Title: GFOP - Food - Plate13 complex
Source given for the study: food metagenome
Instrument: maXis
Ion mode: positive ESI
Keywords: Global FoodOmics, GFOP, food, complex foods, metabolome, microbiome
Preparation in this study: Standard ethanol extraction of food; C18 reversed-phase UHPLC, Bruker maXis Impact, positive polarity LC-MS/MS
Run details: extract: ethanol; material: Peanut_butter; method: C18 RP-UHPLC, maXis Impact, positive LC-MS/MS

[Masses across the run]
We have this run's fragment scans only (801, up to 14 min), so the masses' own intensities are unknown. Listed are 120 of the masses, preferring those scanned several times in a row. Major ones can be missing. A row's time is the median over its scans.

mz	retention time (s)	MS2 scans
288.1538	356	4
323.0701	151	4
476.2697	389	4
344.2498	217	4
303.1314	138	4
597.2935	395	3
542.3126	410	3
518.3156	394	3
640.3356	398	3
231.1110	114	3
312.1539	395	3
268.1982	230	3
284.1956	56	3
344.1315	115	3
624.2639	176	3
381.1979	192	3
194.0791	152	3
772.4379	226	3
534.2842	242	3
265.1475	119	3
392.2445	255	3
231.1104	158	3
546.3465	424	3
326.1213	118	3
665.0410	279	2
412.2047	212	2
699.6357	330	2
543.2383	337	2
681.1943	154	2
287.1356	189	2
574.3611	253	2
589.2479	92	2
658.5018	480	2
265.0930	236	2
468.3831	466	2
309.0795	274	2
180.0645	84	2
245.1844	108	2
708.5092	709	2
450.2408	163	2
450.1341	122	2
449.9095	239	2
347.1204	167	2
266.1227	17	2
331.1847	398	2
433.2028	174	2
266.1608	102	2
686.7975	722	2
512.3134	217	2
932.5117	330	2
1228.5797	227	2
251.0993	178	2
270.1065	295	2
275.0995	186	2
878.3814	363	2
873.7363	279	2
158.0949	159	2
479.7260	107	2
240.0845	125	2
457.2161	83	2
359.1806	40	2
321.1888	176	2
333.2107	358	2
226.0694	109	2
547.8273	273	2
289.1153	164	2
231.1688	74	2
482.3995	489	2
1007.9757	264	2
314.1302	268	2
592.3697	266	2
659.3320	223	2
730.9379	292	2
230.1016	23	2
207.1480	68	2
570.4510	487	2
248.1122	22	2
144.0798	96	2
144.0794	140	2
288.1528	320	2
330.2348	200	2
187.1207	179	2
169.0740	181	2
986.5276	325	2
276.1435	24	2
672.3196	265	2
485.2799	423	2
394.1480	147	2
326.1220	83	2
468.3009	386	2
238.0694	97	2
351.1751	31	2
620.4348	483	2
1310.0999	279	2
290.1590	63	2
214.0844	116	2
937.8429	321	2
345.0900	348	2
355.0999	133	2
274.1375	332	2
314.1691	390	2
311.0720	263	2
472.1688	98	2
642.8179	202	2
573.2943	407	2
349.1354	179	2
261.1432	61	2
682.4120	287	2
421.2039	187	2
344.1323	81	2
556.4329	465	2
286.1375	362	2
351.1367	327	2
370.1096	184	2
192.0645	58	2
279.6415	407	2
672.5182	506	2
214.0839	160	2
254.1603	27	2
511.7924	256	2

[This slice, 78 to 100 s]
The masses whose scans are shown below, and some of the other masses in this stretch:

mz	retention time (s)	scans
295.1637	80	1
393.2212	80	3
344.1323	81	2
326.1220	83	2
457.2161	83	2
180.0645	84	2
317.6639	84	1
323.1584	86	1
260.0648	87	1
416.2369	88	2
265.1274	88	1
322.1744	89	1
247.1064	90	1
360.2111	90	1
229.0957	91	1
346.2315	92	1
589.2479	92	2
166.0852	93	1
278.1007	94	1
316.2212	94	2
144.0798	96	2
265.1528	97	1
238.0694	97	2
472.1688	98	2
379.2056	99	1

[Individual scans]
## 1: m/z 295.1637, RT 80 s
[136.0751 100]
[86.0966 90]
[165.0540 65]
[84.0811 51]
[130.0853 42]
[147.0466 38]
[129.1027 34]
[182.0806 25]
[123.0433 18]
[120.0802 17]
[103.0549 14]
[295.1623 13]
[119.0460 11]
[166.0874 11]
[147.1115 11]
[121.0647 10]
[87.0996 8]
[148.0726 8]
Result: Ion formula C15H23N2O4+; adduct and structure open. Class: Carboxylic acids and derivatives.
Fragment ions: m/z 84.0811 C5H10N+ | m/z 86.0966 C5H12N+ | m/z 103.0549 C8H7+ | m/z 119.0460 C3H7N2O3+ | m/z 120.0802 C8H10N+ | m/z 121.0647 C8H9O+ | m/z 123.0433 C7H7O2+ | m/z 129.1027 C6H13N2O+ | m/z 130.0853 C6H12NO2+ | m/z 136.0751 C8H10NO+ | m/z 147.1115 C6H15N2O2+ | m/z 165.0540 C9H9O3+ | m/z 182.0806 C9H12NO3+ | m/z 295.1623 C15H23N2O4+ (precursor)

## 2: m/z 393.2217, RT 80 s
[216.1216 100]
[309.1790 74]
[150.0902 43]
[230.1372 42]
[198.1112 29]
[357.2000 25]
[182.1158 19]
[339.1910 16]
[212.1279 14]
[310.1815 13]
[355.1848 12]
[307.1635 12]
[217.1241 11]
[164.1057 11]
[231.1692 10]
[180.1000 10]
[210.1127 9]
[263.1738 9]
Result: Likely formula C17H32N2O8 ([M+H]+, ion C17H33N2O8+). Class: Carboxylic acids and derivatives.
Fragment ions: m/z 150.0902 C9H12NO+ | m/z 164.1057 C10H14NO+ | m/z 180.1000 C10H14NO2+ | m/z 182.1158 C10H16NO2+ | m/z 198.1112 C10H16NO3+ | m/z 210.1127 C11H16NO3+ | m/z 212.1279 C11H18NO3+ | m/z 216.1216 C10H18NO4+ | m/z 230.1372 C11H20NO4+ | m/z 231.1692 C11H23N2O3+ | m/z 263.1738 C15H23N2O2+ | m/z 307.1635 C16H23N2O4+ | m/z 309.1790 C16H25N2O4+ | m/z 339.1910 C17H27N2O5+ (3 H2O lost) | m/z 357.2000 C17H29N2O6+ (2 H2O lost)

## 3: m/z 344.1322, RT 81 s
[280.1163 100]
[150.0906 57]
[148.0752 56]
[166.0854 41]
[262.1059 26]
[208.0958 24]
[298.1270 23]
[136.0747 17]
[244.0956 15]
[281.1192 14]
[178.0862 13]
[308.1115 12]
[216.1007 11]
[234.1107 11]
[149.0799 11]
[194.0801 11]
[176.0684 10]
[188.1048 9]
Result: Likely formula C15H21NO8 ([M+H]+, ion C15H22NO8+).
Fragment ions: m/z 136.0747 C8H10NO+ | m/z 148.0752 C9H10NO+ | m/z 150.0906 C9H12NO+ | m/z 166.0854 C9H12NO2+ | m/z 176.0684 C10H10NO2+ | m/z 178.0862 C10H12NO2+ | m/z 188.1048 C12H14NO+ | m/z 194.0801 C10H12NO3+ | m/z 208.0958 C11H14NO3+ | m/z 216.1007 C13H14NO2+ | m/z 234.1107 C13H16NO3+ | m/z 244.0956 C14H14NO3+ | m/z 262.1059 C14H16NO4+ | m/z 280.1163 C14H18NO5+ (CH2O2 + H2O lost) | m/z 298.1270 C14H20NO6+ (CH2O2 lost) | m/z 308.1115 C15H18NO6+ (2 H2O lost)

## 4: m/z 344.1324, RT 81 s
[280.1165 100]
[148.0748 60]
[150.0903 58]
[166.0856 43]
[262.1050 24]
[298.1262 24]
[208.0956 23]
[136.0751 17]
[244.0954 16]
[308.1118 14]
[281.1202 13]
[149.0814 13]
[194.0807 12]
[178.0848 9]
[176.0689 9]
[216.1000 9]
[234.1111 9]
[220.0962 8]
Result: Likely formula C15H21NO8 ([M+H]+, ion C15H22NO8+).
Fragment ions: m/z 136.0751 C8H10NO+ | m/z 148.0748 C9H10NO+ | m/z 149.0814 C6H13O4+ | m/z 150.0903 C9H12NO+ | m/z 166.0856 C9H12NO2+ | m/z 176.0689 C10H10NO2+ | m/z 178.0848 C10H12NO2+ | m/z 194.0807 C10H12NO3+ | m/z 208.0956 C11H14NO3+ | m/z 216.1000 C13H14NO2+ | m/z 220.0962 C12H14NO3+ | m/z 234.1111 C13H16NO3+ | m/z 244.0954 C14H14NO3+ | m/z 262.1050 C14H16NO4+ | m/z 280.1165 C14H18NO5+ (CH2O2 + H2O lost) | m/z 298.1262 C14H20NO6+ (CH2O2 lost) | m/z 308.1118 C15H18NO6+ (2 H2O lost)

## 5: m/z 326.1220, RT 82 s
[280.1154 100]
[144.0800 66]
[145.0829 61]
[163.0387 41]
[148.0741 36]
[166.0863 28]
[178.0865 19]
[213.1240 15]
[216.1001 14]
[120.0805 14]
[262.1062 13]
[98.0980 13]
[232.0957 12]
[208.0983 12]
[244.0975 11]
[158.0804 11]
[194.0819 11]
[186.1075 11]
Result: Likely formula C15H19NO7 ([M+H]+, ion C15H20NO7+). Class: Carboxylic acids and derivatives.
Fragment ions: m/z 120.0805 C8H10N+ | m/z 144.0800 C10H10N+ | m/z 148.0741 C9H10NO+ | m/z 158.0804 C7H12NO3+ | m/z 163.0387 C9H7O3+ | m/z 166.0863 C9H12NO2+ | m/z 178.0865 C10H12NO2+ | m/z 194.0819 C10H12NO3+ | m/z 216.1001 C13H14NO2+ | m/z 232.0957 C13H14NO3+ (C2H6O4 lost) | m/z 244.0975 C14H14NO3+ | m/z 262.1062 C14H16NO4+ (CH2O2 + H2O lost) | m/z 280.1154 C14H18NO5+ (CH2O2 lost)
Structure candidates for C15H19NO7 [M+H]+, most likely first: O=C(O)C(Cc1ccccc1)N=CC1(O)OCC(O)C(O)C1O 0.07 | O=C(CNC(Cc1ccccc1)C(=O)O)CC(O)C(O)C(=O)O 0.06 | none of these 0.87

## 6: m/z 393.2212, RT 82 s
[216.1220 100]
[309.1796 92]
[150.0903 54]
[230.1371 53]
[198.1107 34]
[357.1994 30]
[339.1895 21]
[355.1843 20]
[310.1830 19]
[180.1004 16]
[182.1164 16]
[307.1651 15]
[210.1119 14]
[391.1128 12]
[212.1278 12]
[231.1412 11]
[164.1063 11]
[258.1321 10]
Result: Likely formula C17H32N2O8 ([M+H]+, ion C17H33N2O8+). Class: Carboxylic acids and derivatives.
Fragment ions: m/z 150.0903 C9H12NO+ | m/z 164.1063 C10H14NO+ | m/z 180.1004 C10H14NO2+ | m/z 182.1164 C10H16NO2+ | m/z 198.1107 C10H16NO3+ | m/z 210.1119 C11H16NO3+ | m/z 212.1278 C11H18NO3+ | m/z 216.1220 C10H18NO4+ | m/z 230.1371 C11H20NO4+ | m/z 258.1321 C12H20NO5+ | m/z 307.1651 C16H23N2O4+ | m/z 309.1796 C16H25N2O4+ | m/z 339.1895 C17H27N2O5+ (3 H2O lost) | m/z 357.1994 C17H29N2O6+ (2 H2O lost)

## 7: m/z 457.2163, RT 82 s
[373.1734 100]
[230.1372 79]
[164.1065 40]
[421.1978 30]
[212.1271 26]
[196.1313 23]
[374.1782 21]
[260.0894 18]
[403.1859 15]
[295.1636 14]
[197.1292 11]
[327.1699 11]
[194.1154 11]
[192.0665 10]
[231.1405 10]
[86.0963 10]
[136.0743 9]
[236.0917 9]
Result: Likely formula C21H32N2O9 ([M+H]+, ion C21H33N2O9+). Class: Carboxylic acids and derivatives.
Fragment ions: m/z 86.0963 C5H12N+ | m/z 136.0743 C8H10NO+ | m/z 164.1065 C10H14NO+ | m/z 194.1154 C11H16NO2+ | m/z 196.1313 C11H18NO2+ | m/z 212.1271 C11H18NO3+ | m/z 230.1372 C11H20NO4+ | m/z 236.0917 C12H14NO4+ | m/z 295.1636 C15H23N2O4+ | m/z 327.1699 C19H23N2O3+ | m/z 373.1734 C20H25N2O5+ | m/z 403.1859 C21H27N2O6+ (3 H2O lost) | m/z 421.1978 C21H29N2O7+ (2 H2O lost)

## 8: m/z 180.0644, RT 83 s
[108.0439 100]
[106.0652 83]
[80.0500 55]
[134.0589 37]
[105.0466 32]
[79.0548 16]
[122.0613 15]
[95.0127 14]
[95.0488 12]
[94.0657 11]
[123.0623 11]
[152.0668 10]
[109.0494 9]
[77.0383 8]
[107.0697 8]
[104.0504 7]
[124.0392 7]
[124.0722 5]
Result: Likely formula C9H9NO3 ([M+H]+, ion C9H10NO3+).
Fragment ions: m/z 77.0383 C6H5+ | m/z 79.0548 C6H7+ | m/z 80.0500 C5H6N+ | m/z 94.0657 C6H8N+ (C3H2O3 lost) | m/z 95.0127 C5H3O2+ (C4H7NO lost) | m/z 95.0488 C6H7O+ (C3H3NO2 lost) | m/z 104.0504 C7H6N+ (C2H4O3 lost) | m/z 106.0652 C7H8N+ (C2H2O3 lost) | m/z 108.0439 C6H6NO+ (C3H4O2 lost) | m/z 122.0613 C7H8NO+ (C2H2O2 lost) | m/z 124.0392 C6H6NO2+ (C3H4O lost) | m/z 134.0589 C8H8NO+ (CH2O2 lost)
Structure candidates for C9H9NO3 [M+H]+, most likely first: CC1C(=O)OCc2ccc(C=O)n21 0.18 | none of these 0.82

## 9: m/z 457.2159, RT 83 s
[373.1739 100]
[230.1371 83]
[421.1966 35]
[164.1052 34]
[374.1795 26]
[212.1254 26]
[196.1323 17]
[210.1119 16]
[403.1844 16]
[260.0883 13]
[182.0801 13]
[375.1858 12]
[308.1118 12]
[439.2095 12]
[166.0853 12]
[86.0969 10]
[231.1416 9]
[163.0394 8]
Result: Likely formula C21H32N2O9 ([M+H]+, ion C21H33N2O9+). Class: Carboxylic acids and derivatives.
Fragment ions: m/z 86.0969 C5H12N+ | m/z 163.0394 C9H7O3+ | m/z 164.1052 C10H14NO+ | m/z 166.0853 C9H12NO2+ | m/z 182.0801 C9H12NO3+ | m/z 196.1323 C11H18NO2+ | m/z 210.1119 C11H16NO3+ | m/z 212.1254 C11H18NO3+ | m/z 230.1371 C11H20NO4+ | m/z 308.1118 C15H18NO6+ | m/z 373.1739 C20H25N2O5+ | m/z 403.1844 C21H27N2O6+ (3 H2O lost) | m/z 421.1966 C21H29N2O7+ (2 H2O lost) | m/z 439.2095 C21H31N2O8+ (H2O lost)

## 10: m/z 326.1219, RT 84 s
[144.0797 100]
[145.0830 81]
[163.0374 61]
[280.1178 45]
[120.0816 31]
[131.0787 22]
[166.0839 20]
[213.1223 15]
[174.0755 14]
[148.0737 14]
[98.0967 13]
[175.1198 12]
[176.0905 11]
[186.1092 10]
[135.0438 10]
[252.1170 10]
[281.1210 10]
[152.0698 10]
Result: Likely formula C15H19NO7 ([M+H]+, ion C15H20NO7+). This scan alone may not settle the call.
Fragment ions: m/z 98.0967 C6H12N+ | m/z 120.0816 C8H10N+ | m/z 135.0438 C8H7O2+ | m/z 144.0797 C10H10N+ | m/z 148.0737 C9H10NO+ | m/z 152.0698 C8H10NO2+ | m/z 163.0374 C9H7O3+ | m/z 166.0839 C9H12NO2+ | m/z 174.0755 C7H12NO4+ | m/z 176.0905 C7H14NO4+ | m/z 280.1178 C14H18NO5+ (CH2O2 lost)

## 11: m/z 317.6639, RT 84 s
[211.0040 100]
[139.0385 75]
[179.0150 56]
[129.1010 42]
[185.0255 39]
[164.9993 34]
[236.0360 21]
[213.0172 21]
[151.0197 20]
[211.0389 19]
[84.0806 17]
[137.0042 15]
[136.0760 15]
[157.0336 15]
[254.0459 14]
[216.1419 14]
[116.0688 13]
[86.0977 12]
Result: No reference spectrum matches. Formula: undetermined. Fragments with one fitting formula: 116.0688 C5H10NO2+, 86.0977 C5H12N+, 84.0806 C5H10N+. Often a marker: 84.0806 (lysine or pipecolate immonium); isomers are possible.

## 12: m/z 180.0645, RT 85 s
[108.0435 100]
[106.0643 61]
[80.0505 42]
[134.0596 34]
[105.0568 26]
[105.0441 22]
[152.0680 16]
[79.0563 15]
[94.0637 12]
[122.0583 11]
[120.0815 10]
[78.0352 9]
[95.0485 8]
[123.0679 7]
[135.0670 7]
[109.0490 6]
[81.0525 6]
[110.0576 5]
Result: Likely formula C9H9NO3 ([M+H]+, ion C9H10NO3+).
Fragment ions: m/z 78.0352 C5H4N+ | m/z 80.0505 C5H6N+ | m/z 94.0637 C6H8N+ (C3H2O3 lost) | m/z 95.0485 C6H7O+ (C3H3NO2 lost) | m/z 106.0643 C7H8N+ (C2H2O3 lost) | m/z 108.0435 C6H6NO+ (C3H4O2 lost) | m/z 122.0583 C7H8NO+ (C2H2O2 lost) | m/z 134.0596 C8H8NO+ (CH2O2 lost) | m/z 152.0680 C8H10NO2+ (CO lost)
Structure candidates for C9H9NO3 [M+H]+, most likely first: CC1C(=O)OCc2ccc(C=O)n21 0.18 | none of these 0.82

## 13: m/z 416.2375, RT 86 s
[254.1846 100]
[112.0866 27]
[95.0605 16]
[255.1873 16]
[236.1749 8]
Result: Likely formula C19H33N3O7 ([M+H]+, ion C19H34N3O7+).
Fragment ions: m/z 95.0605 C5H7N2+ | m/z 112.0866 C5H10N3+ | m/z 236.1749 C13H22N3O+ | m/z 254.1846 C13H24N3O2+

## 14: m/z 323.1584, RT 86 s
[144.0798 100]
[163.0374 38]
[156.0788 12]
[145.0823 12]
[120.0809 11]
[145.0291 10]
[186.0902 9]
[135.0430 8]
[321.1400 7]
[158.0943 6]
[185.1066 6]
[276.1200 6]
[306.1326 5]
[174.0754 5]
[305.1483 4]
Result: Likely formula C16H22N2O5 ([M+H]+, ion C16H23N2O5+).
Fragment ions: m/z 120.0809 C8H10N+ | m/z 135.0430 C8H7O2+ | m/z 144.0798 C10H10N+ | m/z 145.0291 C9H5O2+ | m/z 156.0788 C11H10N+ | m/z 158.0943 C11H12N+ | m/z 163.0374 C9H7O3+ | m/z 174.0754 C7H12NO4+ | m/z 185.1066 C12H13N2+ | m/z 186.0902 C12H12NO+ | m/z 276.1200 C15H18NO4+ (CH5NO lost) | m/z 305.1483 C16H21N2O4+ (H2O lost) | m/z 306.1326 C16H20NO5+ (NH3 lost)

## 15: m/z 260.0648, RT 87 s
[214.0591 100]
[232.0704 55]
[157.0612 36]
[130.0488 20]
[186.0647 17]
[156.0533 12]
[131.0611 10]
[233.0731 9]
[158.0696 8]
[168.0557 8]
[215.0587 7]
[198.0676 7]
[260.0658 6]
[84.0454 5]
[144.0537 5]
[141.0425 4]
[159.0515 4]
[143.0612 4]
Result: Likely formula C12H9N3O4 ([M+H]+, ion C12H10N3O4+).
Fragment ions: m/z 84.0454 C4H6NO+ | m/z 131.0611 C8H7N2+ | m/z 141.0425 C9H5N2+ | m/z 143.0612 C9H7N2+ | m/z 144.0537 C8H6N3+ | m/z 156.0533 C9H6N3+ | m/z 158.0696 C9H8N3+ | m/z 168.0557 C10H6N3+ (C2H4O4 lost) | m/z 186.0647 C10H8N3O+ (C2H2O3 lost) | m/z 214.0591 C11H8N3O2+ (CH2O2 lost) | m/z 232.0704 C11H10N3O3+ (CO lost) | m/z 260.0658 C12H10N3O4+ (precursor)

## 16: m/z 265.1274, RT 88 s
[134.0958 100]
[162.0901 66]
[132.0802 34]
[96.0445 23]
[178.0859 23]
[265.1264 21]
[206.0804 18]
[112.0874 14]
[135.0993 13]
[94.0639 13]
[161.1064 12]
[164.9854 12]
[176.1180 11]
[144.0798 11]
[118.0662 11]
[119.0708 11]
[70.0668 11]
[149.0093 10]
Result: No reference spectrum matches. Ranked ion formulas (unconfirmed): C12H17N4O3+, score 0.86. If right, neutral C12H16N4O3, [M+H]+. Assuming C12H17N4O3+: peaks explained: 206.0804 C11H12NO3+, 178.0859 C10H12NO2+, 176.1180 C10H14N3+, 162.0901 C10H12NO+, 161.1064 C10H13N2+, 144.0798 C10H10N+, 134.0958 C9H12N+, 132.0802 C9H10N+, 119.0708 C5H11O3+, 118.0662 C8H8N+, 112.0874 C5H10N3+, 96.0445 C5H6NO+, 94.0639 C6H8N+.

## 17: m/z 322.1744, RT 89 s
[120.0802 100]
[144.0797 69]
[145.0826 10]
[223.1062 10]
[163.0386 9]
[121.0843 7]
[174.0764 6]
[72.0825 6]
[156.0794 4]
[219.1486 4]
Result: Tentative composition C16H24N3O4+.
Fragment ions: m/z 120.0802 C8H10N+ | m/z 144.0797 C10H10N+ | m/z 156.0794 C11H10N+ | m/z 163.0386 C9H7O3+ | m/z 174.0764 C7H12NO4+ | m/z 219.1486 C13H19N2O+ | m/z 223.1062 C11H15N2O3+ (C5H9NO lost)
Structure candidates for C16H23N3O4 [M+H]+, most likely first: Val-Phe-Gly, CC(C)C(N)C(=O)NC(Cc1ccccc1)C(=O)NCC(=O)O 0.29 | none of these 0.71

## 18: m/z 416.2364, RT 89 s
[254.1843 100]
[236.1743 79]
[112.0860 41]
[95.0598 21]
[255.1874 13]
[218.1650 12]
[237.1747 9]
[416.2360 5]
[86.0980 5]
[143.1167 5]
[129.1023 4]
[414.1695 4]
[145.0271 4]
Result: Likely formula C19H33N3O7 ([M+H]+, ion C19H34N3O7+).
Fragment ions: m/z 95.0598 C5H7N2+ | m/z 112.0860 C5H10N3+ | m/z 129.1023 C6H13N2O+ | m/z 143.1167 C7H15N2O+ | m/z 145.0271 C9H5O2+ | m/z 218.1650 C13H20N3+ | m/z 236.1743 C13H22N3O+ | m/z 254.1843 C13H24N3O2+ | m/z 416.2360 C19H34N3O7+ (precursor)

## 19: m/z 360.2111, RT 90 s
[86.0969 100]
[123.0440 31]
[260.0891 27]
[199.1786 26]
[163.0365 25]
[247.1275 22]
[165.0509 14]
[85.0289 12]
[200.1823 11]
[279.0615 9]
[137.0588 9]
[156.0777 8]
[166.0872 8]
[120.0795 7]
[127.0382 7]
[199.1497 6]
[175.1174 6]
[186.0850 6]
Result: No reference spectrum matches. Formula: undetermined. Fragments with one fitting formula: 86.0969 C5H12N+, 85.0289 C4H5O2+. Often a marker: 86.0969 (leucine or isoleucine immonium); isomers are possible.

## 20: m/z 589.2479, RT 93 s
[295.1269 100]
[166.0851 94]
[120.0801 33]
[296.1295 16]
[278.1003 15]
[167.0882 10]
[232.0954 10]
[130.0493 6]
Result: Ion formula C28H37N4O10+; adduct and structure open. Class: Carboxylic acids and derivatives.
Fragment ions: m/z 120.0801 C8H10N+ | m/z 130.0493 C5H8NO3+ | m/z 166.0851 C9H12NO2+ | m/z 232.0954 C13H14NO3+ | m/z 278.1003 C14H16NO5+ | m/z 295.1269 C14H19N2O5+

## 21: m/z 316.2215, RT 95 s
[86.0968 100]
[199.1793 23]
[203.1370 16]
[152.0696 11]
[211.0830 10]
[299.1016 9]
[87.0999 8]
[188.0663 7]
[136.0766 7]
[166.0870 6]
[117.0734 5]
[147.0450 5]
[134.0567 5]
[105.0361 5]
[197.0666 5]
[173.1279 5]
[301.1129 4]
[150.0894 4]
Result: Likely formula C15H29N3O4 ([M+H]+, ion C15H30N3O4+).
Fragment ions: m/z 86.0968 C5H12N+ | m/z 136.0766 C8H10NO+ | m/z 147.0450 C9H7O2+ | m/z 150.0894 C9H12NO+ | m/z 152.0696 C8H10NO2+ | m/z 166.0870 C9H12NO2+ | m/z 173.1279 C8H17N2O2+ | m/z 188.0663 C6H10N3O4+ | m/z 199.1793 C11H23N2O+ | m/z 203.1370 C9H19N2O3+
Structure candidates for C15H29N3O4 [M+H]+, most likely first: Leu-Leu-Ala, CC(C)CC(N)C(=O)NC(CC(C)C)C(=O)NC(C)C(=O)O 0.17 | Leu-Ala-Leu, CC(C)CC(N)C(=O)NC(C)C(=O)NC(CC(C)C)C(=O)O 0.11 | Ile-Ile-Ala, CCC(C)C(N)C(=O)NC(C(=O)NC(C)C(=O)O)C(C)CC 0.08 | Leu-Ile-Ala, CCC(C)C(NC(=O)C(N)CC(C)C)C(=O)NC(C)C(=O)O 0.07 | Ile-Leu-Ala, CCC(C)C(N)C(=O)NC(CC(C)C)C(=O)NC(C)C(=O)O 0.06 | none of these 0.51

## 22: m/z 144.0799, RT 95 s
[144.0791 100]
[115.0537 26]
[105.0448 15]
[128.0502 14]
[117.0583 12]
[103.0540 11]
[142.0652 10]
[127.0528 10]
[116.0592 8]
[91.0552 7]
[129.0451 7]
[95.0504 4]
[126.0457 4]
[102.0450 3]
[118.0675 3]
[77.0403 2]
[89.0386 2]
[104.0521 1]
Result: Ion formula C10H10N+; adduct and structure open. Class: Indoles and derivatives. Possibly formed in the source.
Fragment ions: m/z 89.0386 C7H5+ (C3H5N lost) | m/z 91.0552 C7H7+ (C3H3N lost) | m/z 103.0540 C8H7+ (C2H3N lost) | m/z 115.0537 C9H7+ (CH3N lost) | m/z 127.0528 C10H7+ (NH3 lost) | m/z 128.0502 C9H6N+ (CH4 lost) | m/z 144.0791 C10H10N+ (precursor)

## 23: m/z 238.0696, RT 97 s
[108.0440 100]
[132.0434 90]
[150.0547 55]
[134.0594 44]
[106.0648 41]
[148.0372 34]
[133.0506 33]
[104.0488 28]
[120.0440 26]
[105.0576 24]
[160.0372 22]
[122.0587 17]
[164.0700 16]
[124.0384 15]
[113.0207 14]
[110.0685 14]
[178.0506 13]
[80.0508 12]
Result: Likely formula C11H11NO5 ([M+H]+, ion C11H12NO5+).
Fragment ions: m/z 80.0508 C5H6N+ | m/z 104.0488 C7H6N+ | m/z 106.0648 C7H8N+ | m/z 108.0440 C6H6NO+ | m/z 120.0440 C7H6NO+ | m/z 122.0587 C7H8NO+ | m/z 124.0384 C6H6NO2+ | m/z 132.0434 C8H6NO+ | m/z 133.0506 C5H9O4+ | m/z 134.0594 C8H8NO+ | m/z 148.0372 C8H6NO2+ (C3H6O3 lost) | m/z 150.0547 C8H8NO2+ (C3H4O3 lost) | m/z 160.0372 C9H6NO2+ (C2H6O3 lost) | m/z 164.0700 C9H10NO2+ (C2H2O3 lost) | m/z 178.0506 C9H8NO3+ (C2H4O2 lost)

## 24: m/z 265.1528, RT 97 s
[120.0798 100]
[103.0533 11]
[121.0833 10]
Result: Tentatively Phenylalanylvaline, CC(C)C(NC(=O)C(N)Cc1ccccc1)C(=O)O or a related isomer (C14H20N2O3, [M+H]+). Class: Carboxylic acids and derivatives.
Fragment ions: m/z 103.0533 C8H7+ | m/z 120.0798 C8H10N+
Structure candidates for C14H20N2O3 [M+H]+, most likely first: Phenylalanylvaline, CC(C)C(NC(=O)C(N)Cc1ccccc1)C(=O)O 0.28 | none of these 0.72

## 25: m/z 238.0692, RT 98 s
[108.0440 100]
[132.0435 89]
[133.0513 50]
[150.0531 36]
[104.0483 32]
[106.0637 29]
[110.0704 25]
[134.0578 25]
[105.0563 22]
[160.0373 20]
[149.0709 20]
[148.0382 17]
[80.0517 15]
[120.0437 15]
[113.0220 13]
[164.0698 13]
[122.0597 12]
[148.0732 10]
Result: Likely formula C11H11NO5 ([M+H]+, ion C11H12NO5+).
Fragment ions: m/z 104.0483 C7H6N+ | m/z 106.0637 C7H8N+ | m/z 108.0440 C6H6NO+ | m/z 113.0220 C5H5O3+ | m/z 120.0437 C7H6NO+ | m/z 122.0597 C7H8NO+ | m/z 132.0435 C8H6NO+ | m/z 134.0578 C8H8NO+ | m/z 148.0382 C8H6NO2+ (C3H6O3 lost) | m/z 148.0732 C9H10NO+ (C2H2O4 lost) | m/z 150.0531 C8H8NO2+ (C3H4O3 lost) | m/z 160.0373 C9H6NO2+ (C2H6O3 lost) | m/z 164.0698 C9H10NO2+ (C2H2O3 lost)

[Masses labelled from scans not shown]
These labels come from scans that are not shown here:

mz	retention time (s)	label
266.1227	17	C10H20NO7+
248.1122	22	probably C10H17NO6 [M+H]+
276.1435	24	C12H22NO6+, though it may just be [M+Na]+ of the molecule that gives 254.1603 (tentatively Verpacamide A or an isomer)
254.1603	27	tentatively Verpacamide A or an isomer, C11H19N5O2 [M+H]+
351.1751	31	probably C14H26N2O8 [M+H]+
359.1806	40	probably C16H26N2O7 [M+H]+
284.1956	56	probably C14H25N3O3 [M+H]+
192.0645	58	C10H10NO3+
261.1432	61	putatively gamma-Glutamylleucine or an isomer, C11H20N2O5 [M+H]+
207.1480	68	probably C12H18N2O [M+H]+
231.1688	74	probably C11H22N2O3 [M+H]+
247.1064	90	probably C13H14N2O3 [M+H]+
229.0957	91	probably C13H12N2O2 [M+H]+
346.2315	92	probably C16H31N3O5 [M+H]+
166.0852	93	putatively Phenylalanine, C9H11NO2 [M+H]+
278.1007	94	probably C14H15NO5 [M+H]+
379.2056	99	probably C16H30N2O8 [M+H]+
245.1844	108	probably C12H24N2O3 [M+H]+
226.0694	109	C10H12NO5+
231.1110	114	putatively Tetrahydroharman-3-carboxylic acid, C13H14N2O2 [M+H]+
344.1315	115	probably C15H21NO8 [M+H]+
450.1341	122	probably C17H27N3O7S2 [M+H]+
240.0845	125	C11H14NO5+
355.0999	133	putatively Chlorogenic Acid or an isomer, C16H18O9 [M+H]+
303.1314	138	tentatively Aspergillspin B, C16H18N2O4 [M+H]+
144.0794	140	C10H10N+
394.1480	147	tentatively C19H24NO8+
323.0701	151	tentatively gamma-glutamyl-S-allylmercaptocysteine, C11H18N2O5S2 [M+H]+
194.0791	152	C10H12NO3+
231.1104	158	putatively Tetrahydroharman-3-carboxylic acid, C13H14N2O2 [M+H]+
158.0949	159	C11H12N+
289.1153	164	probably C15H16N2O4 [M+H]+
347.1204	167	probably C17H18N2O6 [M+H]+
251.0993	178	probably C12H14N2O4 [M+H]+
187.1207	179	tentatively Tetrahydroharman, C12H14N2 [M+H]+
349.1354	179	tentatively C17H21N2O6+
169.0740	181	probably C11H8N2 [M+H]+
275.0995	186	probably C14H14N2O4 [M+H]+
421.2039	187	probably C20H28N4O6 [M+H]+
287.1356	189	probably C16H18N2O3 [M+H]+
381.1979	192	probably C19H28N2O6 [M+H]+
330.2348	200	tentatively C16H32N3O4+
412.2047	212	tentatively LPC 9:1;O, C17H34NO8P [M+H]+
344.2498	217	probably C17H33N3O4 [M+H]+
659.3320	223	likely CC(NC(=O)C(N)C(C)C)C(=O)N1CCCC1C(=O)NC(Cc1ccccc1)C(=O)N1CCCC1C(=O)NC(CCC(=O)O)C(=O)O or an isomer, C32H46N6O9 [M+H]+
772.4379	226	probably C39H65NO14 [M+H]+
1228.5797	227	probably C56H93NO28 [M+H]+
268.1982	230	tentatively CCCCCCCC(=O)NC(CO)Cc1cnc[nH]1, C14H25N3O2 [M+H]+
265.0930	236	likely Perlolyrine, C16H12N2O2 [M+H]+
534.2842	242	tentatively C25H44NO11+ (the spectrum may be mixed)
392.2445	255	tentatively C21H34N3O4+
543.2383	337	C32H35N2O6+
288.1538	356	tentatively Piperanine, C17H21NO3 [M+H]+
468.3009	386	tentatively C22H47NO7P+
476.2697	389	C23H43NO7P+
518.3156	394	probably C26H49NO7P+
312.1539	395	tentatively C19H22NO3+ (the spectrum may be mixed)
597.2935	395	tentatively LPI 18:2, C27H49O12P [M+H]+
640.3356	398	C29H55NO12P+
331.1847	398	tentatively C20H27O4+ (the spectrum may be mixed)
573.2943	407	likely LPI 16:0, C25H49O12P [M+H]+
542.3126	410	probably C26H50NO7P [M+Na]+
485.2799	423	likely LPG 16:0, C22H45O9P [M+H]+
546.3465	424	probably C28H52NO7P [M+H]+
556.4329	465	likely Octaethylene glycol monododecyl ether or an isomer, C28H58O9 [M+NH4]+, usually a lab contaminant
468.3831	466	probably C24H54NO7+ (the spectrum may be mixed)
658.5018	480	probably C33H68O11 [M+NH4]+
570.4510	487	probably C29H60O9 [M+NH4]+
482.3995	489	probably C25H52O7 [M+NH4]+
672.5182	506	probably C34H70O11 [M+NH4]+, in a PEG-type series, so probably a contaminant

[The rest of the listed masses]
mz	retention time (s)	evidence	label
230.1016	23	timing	probably [M+H-H2O]+ of the molecule that gives 248.1122 (C10H17NO6)
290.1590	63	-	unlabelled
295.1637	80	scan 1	C15H23N2O4+
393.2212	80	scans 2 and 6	probably C17H32N2O8 [M+H]+
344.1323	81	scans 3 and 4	probably C15H21NO8 [M+H]+
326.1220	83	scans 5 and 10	probably C15H19NO7 [M+H]+
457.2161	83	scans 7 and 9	probably C21H32N2O9 [M+H]+
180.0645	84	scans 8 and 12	probably C9H9NO3 [M+H]+
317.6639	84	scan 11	unlabelled
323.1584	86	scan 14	probably C16H22N2O5 [M+H]+
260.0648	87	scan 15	probably C12H9N3O4 [M+H]+
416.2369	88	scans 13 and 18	probably C19H33N3O7 [M+H]+
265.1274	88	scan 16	unlabelled
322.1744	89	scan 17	tentatively C16H24N3O4+
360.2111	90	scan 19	unlabelled
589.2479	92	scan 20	C28H37N4O10+
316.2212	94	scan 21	probably C15H29N3O4 [M+H]+
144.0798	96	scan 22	C10H10N+
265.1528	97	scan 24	tentatively Phenylalanylvaline or an isomer, C14H20N2O3 [M+H]+
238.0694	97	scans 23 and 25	probably C11H11NO5 [M+H]+
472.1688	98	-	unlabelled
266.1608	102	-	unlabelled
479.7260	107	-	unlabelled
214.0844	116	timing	probably [M+H-NH3]+ of the molecule that gives 231.1110 (putatively Tetrahydroharman-3-carboxylic acid)
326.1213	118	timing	probably [M+H-H2O]+ of the molecule that gives 344.1315 (C15H21NO8)
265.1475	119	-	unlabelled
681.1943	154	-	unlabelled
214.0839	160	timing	probably [M+H-NH3]+ of the molecule that gives 231.1104 (putatively Tetrahydroharman-3-carboxylic acid)
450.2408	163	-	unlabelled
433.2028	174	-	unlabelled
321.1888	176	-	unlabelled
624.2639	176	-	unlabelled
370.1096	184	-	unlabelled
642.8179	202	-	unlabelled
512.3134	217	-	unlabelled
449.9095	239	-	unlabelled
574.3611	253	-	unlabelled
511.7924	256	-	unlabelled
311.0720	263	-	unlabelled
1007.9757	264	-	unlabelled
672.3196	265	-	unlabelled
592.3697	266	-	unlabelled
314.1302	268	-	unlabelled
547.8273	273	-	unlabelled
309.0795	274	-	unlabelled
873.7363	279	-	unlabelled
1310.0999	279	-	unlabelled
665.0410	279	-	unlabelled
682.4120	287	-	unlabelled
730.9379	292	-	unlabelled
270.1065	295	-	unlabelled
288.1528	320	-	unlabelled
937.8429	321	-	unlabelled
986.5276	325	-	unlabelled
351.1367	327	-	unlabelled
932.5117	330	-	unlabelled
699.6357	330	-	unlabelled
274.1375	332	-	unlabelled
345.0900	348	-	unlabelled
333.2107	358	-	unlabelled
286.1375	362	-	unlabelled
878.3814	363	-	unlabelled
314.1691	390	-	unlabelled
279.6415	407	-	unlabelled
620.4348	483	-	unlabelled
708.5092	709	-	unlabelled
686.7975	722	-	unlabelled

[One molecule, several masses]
- At 22 s, 2 masses probably come from one molecule, C10H17NO6: 248.1122 [M+H]+ and 230.1016 [M+H-H2O]+.
- At 114 s, 2 masses probably come from one molecule, putatively Tetrahydroharman-3-carboxylic acid (C13H14N2O2): 231.1110 [M+H]+ and 214.0844 [M+H-NH3]+.
- At 115 s, 2 masses probably come from one molecule, C15H21NO8: 344.1315 [M+H]+ and 326.1213 [M+H-H2O]+.
- At 158 s, 2 masses probably come from one molecule, putatively Tetrahydroharman-3-carboxylic acid (C13H14N2O2): 231.1104 [M+H]+ and 214.0839 [M+H-NH3]+.